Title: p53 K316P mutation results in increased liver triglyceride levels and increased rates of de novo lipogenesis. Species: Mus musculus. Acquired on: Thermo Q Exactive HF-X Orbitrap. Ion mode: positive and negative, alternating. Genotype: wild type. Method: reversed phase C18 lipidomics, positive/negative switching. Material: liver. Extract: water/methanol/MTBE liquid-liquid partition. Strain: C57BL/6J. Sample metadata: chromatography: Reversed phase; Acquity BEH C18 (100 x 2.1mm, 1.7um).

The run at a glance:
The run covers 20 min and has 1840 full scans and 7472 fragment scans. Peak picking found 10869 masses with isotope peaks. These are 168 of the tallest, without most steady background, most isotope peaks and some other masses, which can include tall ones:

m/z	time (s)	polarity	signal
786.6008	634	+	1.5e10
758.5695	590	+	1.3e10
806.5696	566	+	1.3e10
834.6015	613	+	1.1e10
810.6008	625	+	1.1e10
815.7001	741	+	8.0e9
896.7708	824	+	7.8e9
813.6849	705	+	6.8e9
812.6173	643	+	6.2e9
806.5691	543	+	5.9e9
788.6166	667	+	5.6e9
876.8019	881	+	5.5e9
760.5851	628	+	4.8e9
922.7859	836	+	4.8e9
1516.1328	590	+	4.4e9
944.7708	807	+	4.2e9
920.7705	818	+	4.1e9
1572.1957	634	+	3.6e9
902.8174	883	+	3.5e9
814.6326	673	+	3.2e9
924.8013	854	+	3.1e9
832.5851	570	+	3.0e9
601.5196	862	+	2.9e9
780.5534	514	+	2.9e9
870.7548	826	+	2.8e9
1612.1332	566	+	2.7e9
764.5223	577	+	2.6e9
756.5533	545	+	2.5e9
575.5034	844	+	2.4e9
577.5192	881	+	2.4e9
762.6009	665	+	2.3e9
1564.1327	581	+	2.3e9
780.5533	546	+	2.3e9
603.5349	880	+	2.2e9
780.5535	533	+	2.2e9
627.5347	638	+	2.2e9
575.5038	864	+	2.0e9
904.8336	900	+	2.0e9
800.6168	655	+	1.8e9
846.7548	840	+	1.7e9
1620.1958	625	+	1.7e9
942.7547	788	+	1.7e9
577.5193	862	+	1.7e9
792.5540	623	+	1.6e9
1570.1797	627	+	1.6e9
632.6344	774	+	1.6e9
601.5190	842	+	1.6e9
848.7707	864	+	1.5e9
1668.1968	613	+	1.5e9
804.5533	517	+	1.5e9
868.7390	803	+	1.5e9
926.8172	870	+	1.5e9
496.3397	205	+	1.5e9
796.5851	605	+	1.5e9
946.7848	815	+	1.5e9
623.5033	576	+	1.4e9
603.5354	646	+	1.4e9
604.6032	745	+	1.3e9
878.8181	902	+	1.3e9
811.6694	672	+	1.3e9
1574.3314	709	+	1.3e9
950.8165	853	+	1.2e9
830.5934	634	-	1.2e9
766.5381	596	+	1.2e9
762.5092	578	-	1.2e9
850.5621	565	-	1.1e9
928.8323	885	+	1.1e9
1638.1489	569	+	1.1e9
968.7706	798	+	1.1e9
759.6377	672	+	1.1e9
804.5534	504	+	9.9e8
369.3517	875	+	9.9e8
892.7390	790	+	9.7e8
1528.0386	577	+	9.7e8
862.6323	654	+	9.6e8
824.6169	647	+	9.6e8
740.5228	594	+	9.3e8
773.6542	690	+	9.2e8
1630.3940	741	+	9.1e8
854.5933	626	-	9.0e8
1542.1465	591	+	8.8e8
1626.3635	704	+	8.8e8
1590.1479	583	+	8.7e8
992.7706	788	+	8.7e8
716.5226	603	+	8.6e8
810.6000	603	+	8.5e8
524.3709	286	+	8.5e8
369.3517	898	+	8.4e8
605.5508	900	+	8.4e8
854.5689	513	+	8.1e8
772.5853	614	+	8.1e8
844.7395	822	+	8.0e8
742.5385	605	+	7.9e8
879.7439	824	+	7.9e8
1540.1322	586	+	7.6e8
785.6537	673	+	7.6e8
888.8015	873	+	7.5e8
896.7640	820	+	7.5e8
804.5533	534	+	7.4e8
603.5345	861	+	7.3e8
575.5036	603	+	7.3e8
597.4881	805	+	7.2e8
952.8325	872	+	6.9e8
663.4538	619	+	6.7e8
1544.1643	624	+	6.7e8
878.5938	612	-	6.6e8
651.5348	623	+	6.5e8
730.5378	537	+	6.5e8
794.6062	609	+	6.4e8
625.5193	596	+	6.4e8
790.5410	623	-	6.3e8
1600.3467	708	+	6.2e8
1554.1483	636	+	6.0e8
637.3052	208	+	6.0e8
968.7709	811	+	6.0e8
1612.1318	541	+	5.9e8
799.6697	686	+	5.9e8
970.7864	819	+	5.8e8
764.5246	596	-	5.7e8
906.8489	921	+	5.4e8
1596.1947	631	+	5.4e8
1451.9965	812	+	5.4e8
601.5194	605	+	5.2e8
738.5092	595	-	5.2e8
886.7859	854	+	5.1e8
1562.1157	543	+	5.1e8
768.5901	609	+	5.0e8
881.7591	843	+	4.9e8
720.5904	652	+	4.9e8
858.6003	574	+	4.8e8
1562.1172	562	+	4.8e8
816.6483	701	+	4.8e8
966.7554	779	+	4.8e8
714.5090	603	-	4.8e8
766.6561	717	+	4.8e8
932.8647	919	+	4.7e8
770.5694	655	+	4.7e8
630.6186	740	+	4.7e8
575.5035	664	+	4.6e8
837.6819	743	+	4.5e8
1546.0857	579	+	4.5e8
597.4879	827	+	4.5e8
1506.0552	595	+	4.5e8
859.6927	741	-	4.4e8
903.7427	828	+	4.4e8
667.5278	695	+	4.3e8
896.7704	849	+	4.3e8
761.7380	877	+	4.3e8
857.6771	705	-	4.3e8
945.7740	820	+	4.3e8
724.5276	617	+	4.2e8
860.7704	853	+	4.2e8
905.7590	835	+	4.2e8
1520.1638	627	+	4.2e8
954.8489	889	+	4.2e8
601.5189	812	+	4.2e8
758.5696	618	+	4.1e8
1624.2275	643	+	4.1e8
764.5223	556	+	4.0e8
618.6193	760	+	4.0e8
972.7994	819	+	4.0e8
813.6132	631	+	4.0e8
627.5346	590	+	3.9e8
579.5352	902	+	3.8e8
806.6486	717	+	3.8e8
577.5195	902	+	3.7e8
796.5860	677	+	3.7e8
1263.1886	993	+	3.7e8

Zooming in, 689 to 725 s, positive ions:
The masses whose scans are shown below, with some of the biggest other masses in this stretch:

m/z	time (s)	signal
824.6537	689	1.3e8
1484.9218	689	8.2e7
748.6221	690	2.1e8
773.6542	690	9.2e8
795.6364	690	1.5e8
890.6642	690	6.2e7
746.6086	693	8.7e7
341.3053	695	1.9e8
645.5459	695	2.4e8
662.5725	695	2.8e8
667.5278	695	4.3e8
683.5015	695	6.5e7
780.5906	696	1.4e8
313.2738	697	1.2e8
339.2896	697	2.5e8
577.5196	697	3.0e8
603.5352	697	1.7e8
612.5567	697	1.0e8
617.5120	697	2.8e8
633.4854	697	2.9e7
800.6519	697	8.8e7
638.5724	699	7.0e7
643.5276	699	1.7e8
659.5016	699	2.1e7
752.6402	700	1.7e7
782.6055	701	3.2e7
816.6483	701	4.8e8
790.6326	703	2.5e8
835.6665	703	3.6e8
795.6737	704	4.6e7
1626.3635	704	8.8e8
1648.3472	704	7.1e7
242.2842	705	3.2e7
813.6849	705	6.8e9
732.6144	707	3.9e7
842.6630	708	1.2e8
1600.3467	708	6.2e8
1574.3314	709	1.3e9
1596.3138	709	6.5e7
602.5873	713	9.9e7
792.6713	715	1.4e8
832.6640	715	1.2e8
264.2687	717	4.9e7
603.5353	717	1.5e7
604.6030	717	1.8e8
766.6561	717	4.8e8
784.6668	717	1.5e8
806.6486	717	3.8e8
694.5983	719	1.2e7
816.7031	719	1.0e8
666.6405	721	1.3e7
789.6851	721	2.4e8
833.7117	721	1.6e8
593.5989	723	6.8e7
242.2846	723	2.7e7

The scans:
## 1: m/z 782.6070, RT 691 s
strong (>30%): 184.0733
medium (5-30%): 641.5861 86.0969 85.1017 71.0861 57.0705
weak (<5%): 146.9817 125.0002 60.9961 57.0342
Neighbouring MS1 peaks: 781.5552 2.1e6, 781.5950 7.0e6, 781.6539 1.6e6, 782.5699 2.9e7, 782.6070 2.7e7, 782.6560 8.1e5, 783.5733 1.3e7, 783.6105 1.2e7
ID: Small ions: 86.0969 C5H12N+, 85.1017 C6H13+, 71.0861 C5H11+, 57.0705 C4H9+. The spectrum may be mixed.

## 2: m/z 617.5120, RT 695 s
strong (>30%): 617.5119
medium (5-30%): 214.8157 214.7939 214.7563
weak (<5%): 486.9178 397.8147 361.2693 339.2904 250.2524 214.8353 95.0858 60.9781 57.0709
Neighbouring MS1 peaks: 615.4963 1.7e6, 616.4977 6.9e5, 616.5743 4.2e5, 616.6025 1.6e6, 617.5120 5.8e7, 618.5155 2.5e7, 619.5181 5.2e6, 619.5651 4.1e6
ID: Ion formula C37H70NaO5+; adduct and structure open. This ion alone may not settle the call.

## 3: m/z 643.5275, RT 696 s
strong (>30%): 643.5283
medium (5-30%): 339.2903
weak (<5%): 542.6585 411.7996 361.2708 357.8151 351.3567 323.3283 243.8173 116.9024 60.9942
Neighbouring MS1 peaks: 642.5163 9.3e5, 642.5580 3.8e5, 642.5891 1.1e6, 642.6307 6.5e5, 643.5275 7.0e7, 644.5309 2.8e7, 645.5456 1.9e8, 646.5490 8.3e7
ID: Best ion formula, uncertain: C39H72NaO5+.

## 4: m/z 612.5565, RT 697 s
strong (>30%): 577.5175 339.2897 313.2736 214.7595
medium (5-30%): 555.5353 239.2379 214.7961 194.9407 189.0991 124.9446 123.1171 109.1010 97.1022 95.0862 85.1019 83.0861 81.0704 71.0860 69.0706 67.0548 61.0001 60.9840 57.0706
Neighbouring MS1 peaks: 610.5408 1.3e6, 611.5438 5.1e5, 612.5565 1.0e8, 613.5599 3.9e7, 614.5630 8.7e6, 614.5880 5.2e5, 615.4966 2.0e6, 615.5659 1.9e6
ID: Elutes with scan 2, and together they fit one molecule, C37H70O5, as [M+Na]+ there and [M+NH4]+ here. The fragments point to diacylglycerol: DG 16:0_18:1, C37H70O5, [M+NH4]+. Chain lengths come from the fragments; sn-positions and double-bond positions are open.
Peak formulas, by exact mass:
- 57.0706 C4H9+
- 67.0548 C5H7+
- 69.0706 C5H9+
- 71.0860 C5H11+
- 81.0704 C6H9+
- 83.0861 C6H11+
- 85.1019 C6H13+
- 95.0862 C7H11+
- 97.1022 C7H13+
- 109.1010 C8H13+
- 123.1171 C9H15+
- 239.2379 C16H31O+
- 339.2897 C21H39O3+
- 555.5353 C35H71O4+ loss of C2H3NO

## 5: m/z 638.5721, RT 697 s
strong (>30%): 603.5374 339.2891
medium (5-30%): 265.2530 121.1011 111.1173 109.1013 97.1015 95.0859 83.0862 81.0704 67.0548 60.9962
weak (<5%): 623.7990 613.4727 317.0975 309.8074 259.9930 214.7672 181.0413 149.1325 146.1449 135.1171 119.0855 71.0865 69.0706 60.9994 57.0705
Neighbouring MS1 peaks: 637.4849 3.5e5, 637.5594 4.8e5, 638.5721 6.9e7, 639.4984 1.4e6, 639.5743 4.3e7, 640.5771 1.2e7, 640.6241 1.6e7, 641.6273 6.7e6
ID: Appears at about the same time as scan 3, and the two masses fit one molecule, C39H72O5, as [M+Na]+ there and [M+NH4]+ here. Lipid: DG 18:1_18:1 (C39H72O5, [M+NH4]+).
Peak formulas, by exact mass:
- 57.0705 C4H9+
- 67.0548 C5H7+
- 69.0706 C5H9+
- 81.0704 C6H9+
- 83.0862 C6H11+
- 95.0859 C7H11+
- 97.1015 C7H13+
- 109.1013 C8H13+
- 111.1173 C8H15+
- 121.1011 C9H13+
- 135.1171 C10H15+
- 149.1325 C11H17+
- 265.2530 C18H33O+
- 603.5374 C39H71O4+ loss of H2O + NH3

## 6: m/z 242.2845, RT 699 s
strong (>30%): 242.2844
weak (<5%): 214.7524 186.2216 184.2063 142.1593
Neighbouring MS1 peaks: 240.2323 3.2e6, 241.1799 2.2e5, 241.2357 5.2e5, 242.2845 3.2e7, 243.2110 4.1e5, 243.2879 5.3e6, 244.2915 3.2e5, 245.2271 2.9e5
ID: [M]+ of C16H36N; probably Tetrabutylammonium, CCCC[N+](CCCC)(CCCC)CCCC or a near isomer. Likely class: Organonitrogen compounds.
Peak formulas, by exact mass:
- 142.1593 C9H20N+
- 184.2063 C12H26N+ loss of C4H10
- 186.2216 C12H28N+ loss of C4H8
- 242.2844 C16H36N+ precursor
Structure candidates for C16H36N [M]+, most likely first:
- Tetrabutylammonium, CCCC[N+](CCCC)(CCCC)CCCC 0.40
- something else 0.60

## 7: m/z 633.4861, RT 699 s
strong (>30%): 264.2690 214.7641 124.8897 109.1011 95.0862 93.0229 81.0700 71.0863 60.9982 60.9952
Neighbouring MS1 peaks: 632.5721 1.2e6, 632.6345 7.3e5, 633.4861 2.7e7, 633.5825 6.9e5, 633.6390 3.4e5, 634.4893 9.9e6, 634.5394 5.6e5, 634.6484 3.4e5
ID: Appears at about the same time as scan 4, and together they fit one molecule, C37H70O5, as [M+NH4]+ there and [M+K]+ here. So this ion is probably C37H70KO5+.

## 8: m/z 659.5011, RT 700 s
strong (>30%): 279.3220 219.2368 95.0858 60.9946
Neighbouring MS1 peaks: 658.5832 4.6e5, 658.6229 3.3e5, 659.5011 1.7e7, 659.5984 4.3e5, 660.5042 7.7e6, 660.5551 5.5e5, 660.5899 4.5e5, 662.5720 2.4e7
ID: Elutes with scan 5, and together they fit one molecule, C39H72O5, as [M+NH4]+ there and [M+K]+ here. That would make the ion C39H72KO5+.

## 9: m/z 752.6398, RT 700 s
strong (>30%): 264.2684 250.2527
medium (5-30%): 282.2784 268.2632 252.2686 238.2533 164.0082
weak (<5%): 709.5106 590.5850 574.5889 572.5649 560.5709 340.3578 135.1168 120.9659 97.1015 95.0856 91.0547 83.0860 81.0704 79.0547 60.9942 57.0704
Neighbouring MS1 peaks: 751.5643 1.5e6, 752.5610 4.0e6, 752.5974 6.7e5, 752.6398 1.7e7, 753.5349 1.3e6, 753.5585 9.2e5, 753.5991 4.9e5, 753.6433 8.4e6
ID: Ion formula C45H86NO7+; adduct and structure open.

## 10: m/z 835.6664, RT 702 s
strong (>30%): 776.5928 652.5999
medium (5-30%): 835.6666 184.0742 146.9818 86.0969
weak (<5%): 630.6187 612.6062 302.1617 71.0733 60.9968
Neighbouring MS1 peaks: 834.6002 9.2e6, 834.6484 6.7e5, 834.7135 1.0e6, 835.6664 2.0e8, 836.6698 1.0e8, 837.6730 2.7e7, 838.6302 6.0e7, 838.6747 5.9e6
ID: Ion formula C47H93N2NaO6P+; adduct and structure open.

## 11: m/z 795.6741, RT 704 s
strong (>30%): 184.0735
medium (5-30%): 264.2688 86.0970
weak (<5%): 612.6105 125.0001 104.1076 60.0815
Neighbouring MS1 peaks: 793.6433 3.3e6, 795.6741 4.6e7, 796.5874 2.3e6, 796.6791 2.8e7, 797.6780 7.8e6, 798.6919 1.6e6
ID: Probably SM 42:2;O2, C47H93N2O6P, as [M+H-H2O]+. This ion alone may not settle the call.
Peak formulas, by exact mass:
- 86.0970 C5H12N+
- 125.0001 C2H6O4P+
- 184.0735 C5H15NO4P+
- 264.2688 C18H34N+

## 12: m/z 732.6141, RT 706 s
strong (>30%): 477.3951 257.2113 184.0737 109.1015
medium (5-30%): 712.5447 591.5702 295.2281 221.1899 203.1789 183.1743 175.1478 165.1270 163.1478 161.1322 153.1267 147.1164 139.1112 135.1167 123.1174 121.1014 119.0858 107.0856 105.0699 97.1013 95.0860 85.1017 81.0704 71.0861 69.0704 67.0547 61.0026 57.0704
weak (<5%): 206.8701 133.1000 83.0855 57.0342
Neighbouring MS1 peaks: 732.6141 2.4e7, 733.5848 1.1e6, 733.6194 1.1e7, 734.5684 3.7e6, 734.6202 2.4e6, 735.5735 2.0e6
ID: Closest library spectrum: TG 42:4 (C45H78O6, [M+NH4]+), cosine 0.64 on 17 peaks; too weak to name it. Candidate ion formulas, none certain: C45H82NO6+ 0.88. Top candidate: [M+NH4]+ of C45H78O6. If C45H82NO6+: fragments: 477.3951 C30H53O4+, 295.2281 C18H31O3+, 257.2113 C15H29O3+, 221.1899 C15H25O+, 183.1743 C12H23O+, 175.1478 C13H19+, 163.1478 C12H19+, 161.1322 C12H17+, 147.1164 C11H15+, 135.1167 C10H15+, 123.1174 C9H15+, 121.1014 C9H13+, 119.0858 C9H11+, 109.1015 C8H13+, 107.0856 C8H11+, 105.0699 C8H9+, 97.1013 C7H13+, 95.0860 C7H11+, 85.1017 C6H13+, 83.0855 C6H11+, 81.0704 C6H9+, 71.0861 C5H11+, 69.0704 C5H9+, 67.0547 C5H7+, 57.0704 C4H9+, 57.0342 C3H5O+.

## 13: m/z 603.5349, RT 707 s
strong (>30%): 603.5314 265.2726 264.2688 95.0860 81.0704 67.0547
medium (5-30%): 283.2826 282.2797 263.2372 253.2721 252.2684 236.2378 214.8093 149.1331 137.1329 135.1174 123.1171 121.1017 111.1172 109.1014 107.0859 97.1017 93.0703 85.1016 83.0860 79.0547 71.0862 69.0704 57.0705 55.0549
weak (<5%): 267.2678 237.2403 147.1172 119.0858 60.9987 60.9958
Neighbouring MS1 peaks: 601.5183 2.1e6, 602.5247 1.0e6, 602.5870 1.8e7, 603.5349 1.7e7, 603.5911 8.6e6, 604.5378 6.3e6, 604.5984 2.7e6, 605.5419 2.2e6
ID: Small ions: 149.1331 C11H17+, 137.1329 C10H17+, 135.1174 C10H15+, 123.1171 C9H15+, 121.1017 C9H13+, 111.1172 C8H15+, 109.1014 C8H13+, 107.0859 C8H11+, 97.1017 C7H13+, 95.0860 C7H11+, 93.0703 C7H9+, 85.1016 C6H13+, 83.0860 C6H11+, 81.0704 C6H9+, 79.0547 C6H7+, 71.0862 C5H11+, 69.0704 C5H9+, 67.0547 C5H7+, 57.0705 C4H9+, 55.0549 C4H7+.

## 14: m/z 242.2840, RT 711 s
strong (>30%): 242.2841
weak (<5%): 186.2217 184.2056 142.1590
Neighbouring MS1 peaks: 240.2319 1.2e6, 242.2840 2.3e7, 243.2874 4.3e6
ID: [M]+ of C16H36N; probably Tetrabutylammonium, CCCC[N+](CCCC)(CCCC)CCCC or a near isomer.
Peak formulas, by exact mass:
- 142.1590 C9H20N+
- 186.2217 C12H28N+ loss of C4H8
- 242.2841 C16H36N+ precursor
Structure candidates for C16H36N [M]+, most likely first:
- Tetrabutylammonium, CCCC[N+](CCCC)(CCCC)CCCC 0.48
- something else 0.52

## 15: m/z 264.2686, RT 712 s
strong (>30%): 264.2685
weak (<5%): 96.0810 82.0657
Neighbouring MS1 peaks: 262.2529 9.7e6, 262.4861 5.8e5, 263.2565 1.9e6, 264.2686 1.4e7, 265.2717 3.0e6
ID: Ion formula C18H34N+; adduct and structure open. May be an in-source fragment.
Peak formulas, by exact mass:
- 82.0657 C5H8N+
- 96.0810 C6H10N+
- 264.2685 C18H34N+ precursor

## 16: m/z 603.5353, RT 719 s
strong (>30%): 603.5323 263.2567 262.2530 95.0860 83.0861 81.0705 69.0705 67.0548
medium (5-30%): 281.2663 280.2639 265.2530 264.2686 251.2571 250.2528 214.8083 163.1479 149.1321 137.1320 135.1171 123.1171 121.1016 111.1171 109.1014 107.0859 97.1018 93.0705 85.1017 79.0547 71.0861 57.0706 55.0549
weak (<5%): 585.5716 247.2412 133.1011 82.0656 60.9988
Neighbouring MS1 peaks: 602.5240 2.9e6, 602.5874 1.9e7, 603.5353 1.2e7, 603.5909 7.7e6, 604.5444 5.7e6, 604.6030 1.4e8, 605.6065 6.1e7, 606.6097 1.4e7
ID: Small ions: 135.1171 C10H15+, 123.1171 C9H15+, 121.1016 C9H13+, 111.1171 C8H15+, 109.1014 C8H13+, 107.0859 C8H11+, 97.1018 C7H13+, 95.0860 C7H11+, 93.0705 C7H9+, 85.1017 C6H13+, 83.0861 C6H11+, 81.0705 C6H9+, 79.0547 C6H7+, 71.0861 C5H11+, 69.0705 C5H9+, 67.0548 C5H7+, 57.0706 C4H9+, 55.0549 C4H7+.

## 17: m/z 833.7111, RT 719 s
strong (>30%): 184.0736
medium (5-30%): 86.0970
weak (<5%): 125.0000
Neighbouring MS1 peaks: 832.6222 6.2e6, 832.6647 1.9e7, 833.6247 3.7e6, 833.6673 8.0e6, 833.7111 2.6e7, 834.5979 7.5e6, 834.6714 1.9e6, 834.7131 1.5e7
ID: Probably SM 42:0;O3, C47H97N2O7P, as [M+H]+.
Peak formulas, by exact mass:
- 86.0970 C5H12N+
- 184.0736 C5H15NO4P+

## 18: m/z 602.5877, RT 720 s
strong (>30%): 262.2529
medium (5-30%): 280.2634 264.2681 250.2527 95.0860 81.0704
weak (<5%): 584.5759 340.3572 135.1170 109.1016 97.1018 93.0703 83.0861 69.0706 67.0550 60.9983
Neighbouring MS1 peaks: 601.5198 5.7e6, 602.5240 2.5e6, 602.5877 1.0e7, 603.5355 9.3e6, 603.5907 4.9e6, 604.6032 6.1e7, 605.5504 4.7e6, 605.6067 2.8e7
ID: A weak lead: Cer 40:2;O2, C40H77NO3, [M+H-H2O]+.
Peak formulas, by exact mass:
- 67.0550 C5H7+
- 81.0704 C6H9+
- 95.0860 C7H11+
- 262.2529 C18H32N+
- 280.2634 C18H34NO+

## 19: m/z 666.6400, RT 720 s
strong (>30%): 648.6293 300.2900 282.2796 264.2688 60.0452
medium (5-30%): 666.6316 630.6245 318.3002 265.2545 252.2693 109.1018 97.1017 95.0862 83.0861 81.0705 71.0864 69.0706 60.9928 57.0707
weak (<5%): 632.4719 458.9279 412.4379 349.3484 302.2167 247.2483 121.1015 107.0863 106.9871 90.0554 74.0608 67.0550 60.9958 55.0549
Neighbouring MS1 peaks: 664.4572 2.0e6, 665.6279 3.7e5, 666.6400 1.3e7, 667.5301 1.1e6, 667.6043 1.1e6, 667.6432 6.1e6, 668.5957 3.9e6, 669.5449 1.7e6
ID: A weak lead: Cer 42:1;O3, C42H83NO4, [M+H]+.
Peak formulas, by exact mass:
- 57.0707 C4H9+
- 60.0452 C2H6NO+
- 60.9928 CHO3+
- 67.0550 C5H7+
- 69.0706 C5H9+
- 71.0864 C5H11+
- 74.0608 C3H8NO+
- 81.0705 C6H9+
- 83.0861 C6H11+
- 95.0862 C7H11+
- 97.1017 C7H13+
- 109.1018 C8H13+
- 121.1015 C9H13+
- 252.2693 C17H34N+
- 264.2688 C18H34N+
- 265.2545 C18H33O+
- 282.2796 C18H36NO+
- 300.2900 C18H38NO2+
- 349.3484 C24H45O+
- 648.6293 C42H82NO3+ loss of H2O

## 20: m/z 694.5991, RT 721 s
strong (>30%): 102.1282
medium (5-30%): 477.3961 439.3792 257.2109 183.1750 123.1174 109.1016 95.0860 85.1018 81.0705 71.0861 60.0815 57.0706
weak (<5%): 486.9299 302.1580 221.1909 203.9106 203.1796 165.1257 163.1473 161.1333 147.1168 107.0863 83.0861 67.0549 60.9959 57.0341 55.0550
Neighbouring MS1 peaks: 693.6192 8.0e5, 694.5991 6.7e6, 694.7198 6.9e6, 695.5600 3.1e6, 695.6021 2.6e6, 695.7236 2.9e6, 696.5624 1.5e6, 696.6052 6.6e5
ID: Best ion formula, uncertain: C42H80NO6+. The spectrum may be mixed.
Peak formulas, by exact mass:
- 57.0706 C4H9+
- 67.0549 C5H7+
- 71.0861 C5H11+
- 81.0705 C6H9+
- 85.1018 C6H13+
- 95.0860 C7H11+
- 109.1016 C8H13+
- 123.1174 C9H15+
- 183.1750 C12H23O+
- 203.1796 C15H23+
- 439.3792 C27H51O4+
- 477.3961 C30H53O4+

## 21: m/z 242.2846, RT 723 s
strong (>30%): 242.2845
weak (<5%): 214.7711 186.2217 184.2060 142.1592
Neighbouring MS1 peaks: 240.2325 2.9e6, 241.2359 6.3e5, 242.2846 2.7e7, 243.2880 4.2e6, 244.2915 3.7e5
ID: [M]+ of C16H36N; probably Tetrabutylammonium, CCCC[N+](CCCC)(CCCC)CCCC or a near isomer.
Peak formulas, by exact mass:
- 142.1592 C9H20N+
- 184.2060 C12H26N+ loss of C4H10
- 186.2217 C12H28N+ loss of C4H8
- 242.2845 C16H36N+ precursor
Structure candidates for C16H36N [M]+, most likely first:
- Tetrabutylammonium, CCCC[N+](CCCC)(CCCC)CCCC 0.47
- something else 0.53

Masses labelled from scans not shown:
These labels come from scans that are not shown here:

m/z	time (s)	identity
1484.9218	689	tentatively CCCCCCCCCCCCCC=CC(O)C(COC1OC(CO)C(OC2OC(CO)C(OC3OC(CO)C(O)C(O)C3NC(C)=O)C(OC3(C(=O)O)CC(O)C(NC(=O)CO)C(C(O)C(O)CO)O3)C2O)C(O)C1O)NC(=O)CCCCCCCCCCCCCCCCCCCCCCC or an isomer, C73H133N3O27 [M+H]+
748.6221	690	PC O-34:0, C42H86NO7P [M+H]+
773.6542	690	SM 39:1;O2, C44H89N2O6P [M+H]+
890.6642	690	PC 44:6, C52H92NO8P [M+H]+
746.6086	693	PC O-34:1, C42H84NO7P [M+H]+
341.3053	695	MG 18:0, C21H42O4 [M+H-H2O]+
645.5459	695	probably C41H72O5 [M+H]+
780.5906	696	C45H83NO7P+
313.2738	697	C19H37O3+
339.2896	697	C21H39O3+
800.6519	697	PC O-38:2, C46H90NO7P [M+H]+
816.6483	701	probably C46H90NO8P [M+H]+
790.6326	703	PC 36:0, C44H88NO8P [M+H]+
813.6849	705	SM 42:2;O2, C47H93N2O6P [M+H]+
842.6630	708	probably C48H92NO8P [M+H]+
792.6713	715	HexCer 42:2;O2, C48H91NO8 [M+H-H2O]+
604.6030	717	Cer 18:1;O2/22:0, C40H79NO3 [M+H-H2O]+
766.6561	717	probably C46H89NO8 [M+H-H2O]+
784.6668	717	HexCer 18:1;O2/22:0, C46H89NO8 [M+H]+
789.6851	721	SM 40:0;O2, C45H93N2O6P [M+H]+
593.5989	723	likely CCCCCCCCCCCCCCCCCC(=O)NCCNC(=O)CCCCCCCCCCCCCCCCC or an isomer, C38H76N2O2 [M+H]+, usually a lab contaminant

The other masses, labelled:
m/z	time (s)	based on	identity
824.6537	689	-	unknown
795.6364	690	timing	probably [M+Na]+ of the molecule that gives 773.6542 (SM 39:1;O2)
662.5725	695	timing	probably [M+NH4]+ of the molecule that gives 645.5459 (C41H72O5)
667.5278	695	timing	probably [M+Na]+ of the molecule that gives 645.5459 (C41H72O5)
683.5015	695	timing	probably [M+K]+ of the molecule that gives 645.5459 (C41H72O5)
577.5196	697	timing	probably [M+H-H2O]+ of the molecule that gives 612.5567 (DG 16:0_18:1)
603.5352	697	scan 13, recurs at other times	unknown (perhaps background, or a peak's tail)
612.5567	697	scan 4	DG 16:0_18:1, C37H70O5 [M+NH4]+
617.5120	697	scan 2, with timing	probably [M+Na]+ of the molecule that gives 612.5567 (DG 16:0_18:1)
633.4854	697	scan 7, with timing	probably [M+K]+ of the molecule that gives 612.5567 (DG 16:0_18:1)
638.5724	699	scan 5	DG 18:1_18:1, C39H72O5 [M+NH4]+
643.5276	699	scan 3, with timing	probably [M+Na]+ of the molecule that gives 638.5724 (DG 18:1_18:1)
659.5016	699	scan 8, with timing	probably [M+K]+ of the molecule that gives 638.5724 (DG 18:1_18:1)
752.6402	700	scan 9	probably C45H86NO7+
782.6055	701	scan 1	unknown
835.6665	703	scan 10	probably C47H93N2NaO6P+
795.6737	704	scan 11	likely SM 42:2;O2, C47H93N2O6P [M+H-H2O]+
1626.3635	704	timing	probably [2M+H]+ of the molecule that gives 813.6849 (SM 42:2;O2)
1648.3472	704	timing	probably [2M+Na]+ of the molecule that gives 813.6849 (SM 42:2;O2)
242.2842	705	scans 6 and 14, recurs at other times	likely Tetrabutylammonium or an isomer, C16H36N [M]+, usually a lab contaminant (perhaps background, or a peak's tail)
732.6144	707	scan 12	unknown
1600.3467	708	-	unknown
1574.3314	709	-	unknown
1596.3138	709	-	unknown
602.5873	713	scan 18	tentatively Cer 40:2;O2, C40H77NO3 [M+H-H2O]+
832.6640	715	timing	probably [M+Na]+ of the molecule that gives 792.6713 (HexCer 42:2;O2)
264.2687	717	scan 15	C18H34N+
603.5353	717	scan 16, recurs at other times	unknown (perhaps background, or a peak's tail)
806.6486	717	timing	probably [M+Na]+ of the molecule that gives 784.6668 (HexCer 18:1;O2/22:0)
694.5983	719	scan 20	tentatively C42H80NO6+ (the spectrum may be mixed)
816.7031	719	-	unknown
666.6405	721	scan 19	tentatively Cer 42:1;O3, C42H83NO4 [M+H]+
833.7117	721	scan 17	likely SM 42:0;O3, C47H97N2O7P [M+H]+
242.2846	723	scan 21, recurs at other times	likely Tetrabutylammonium or an isomer, C16H36N [M]+, usually a lab contaminant (perhaps background, or a peak's tail)

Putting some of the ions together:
- At 690 s, 2 masses probably come from one molecule, SM 39:1;O2 (C44H89N2O6P): 773.6542 [M+H]+ and 795.6364 [M+Na]+.
- At 695 s, 4 masses probably come from one molecule, C41H72O5: 645.5459 [M+H]+, 667.5278 [M+Na]+, 662.5725 [M+NH4]+ and 683.5015 [M+K]+.
- At 697 s, 4 masses probably come from one molecule, DG 16:0_18:1 (C37H70O5): 612.5567 [M+NH4]+, 617.5120 [M+Na]+, 633.4854 [M+K]+ and 577.5196 [M+H-H2O]+.
- At 699 s, 3 masses probably come from one molecule, DG 18:1_18:1 (C39H72O5): 638.5724 [M+NH4]+, 643.5276 [M+Na]+ and 659.5016 [M+K]+.
- At 705 s, 3 masses probably come from one molecule, SM 42:2;O2 (C47H93N2O6P): 813.6849 [M+H]+, 1626.3635 [2M+H]+ and 1648.3472 [2M+Na]+.
- At 715 s, 2 masses probably come from one molecule, HexCer 42:2;O2 (C48H91NO8): 792.6713 [M+H-H2O]+ and 832.6640 [M+Na]+.
- At 717 s, 2 masses probably come from one molecule, HexCer 18:1;O2/22:0 (C46H89NO8): 784.6668 [M+H]+ and 806.6486 [M+Na]+.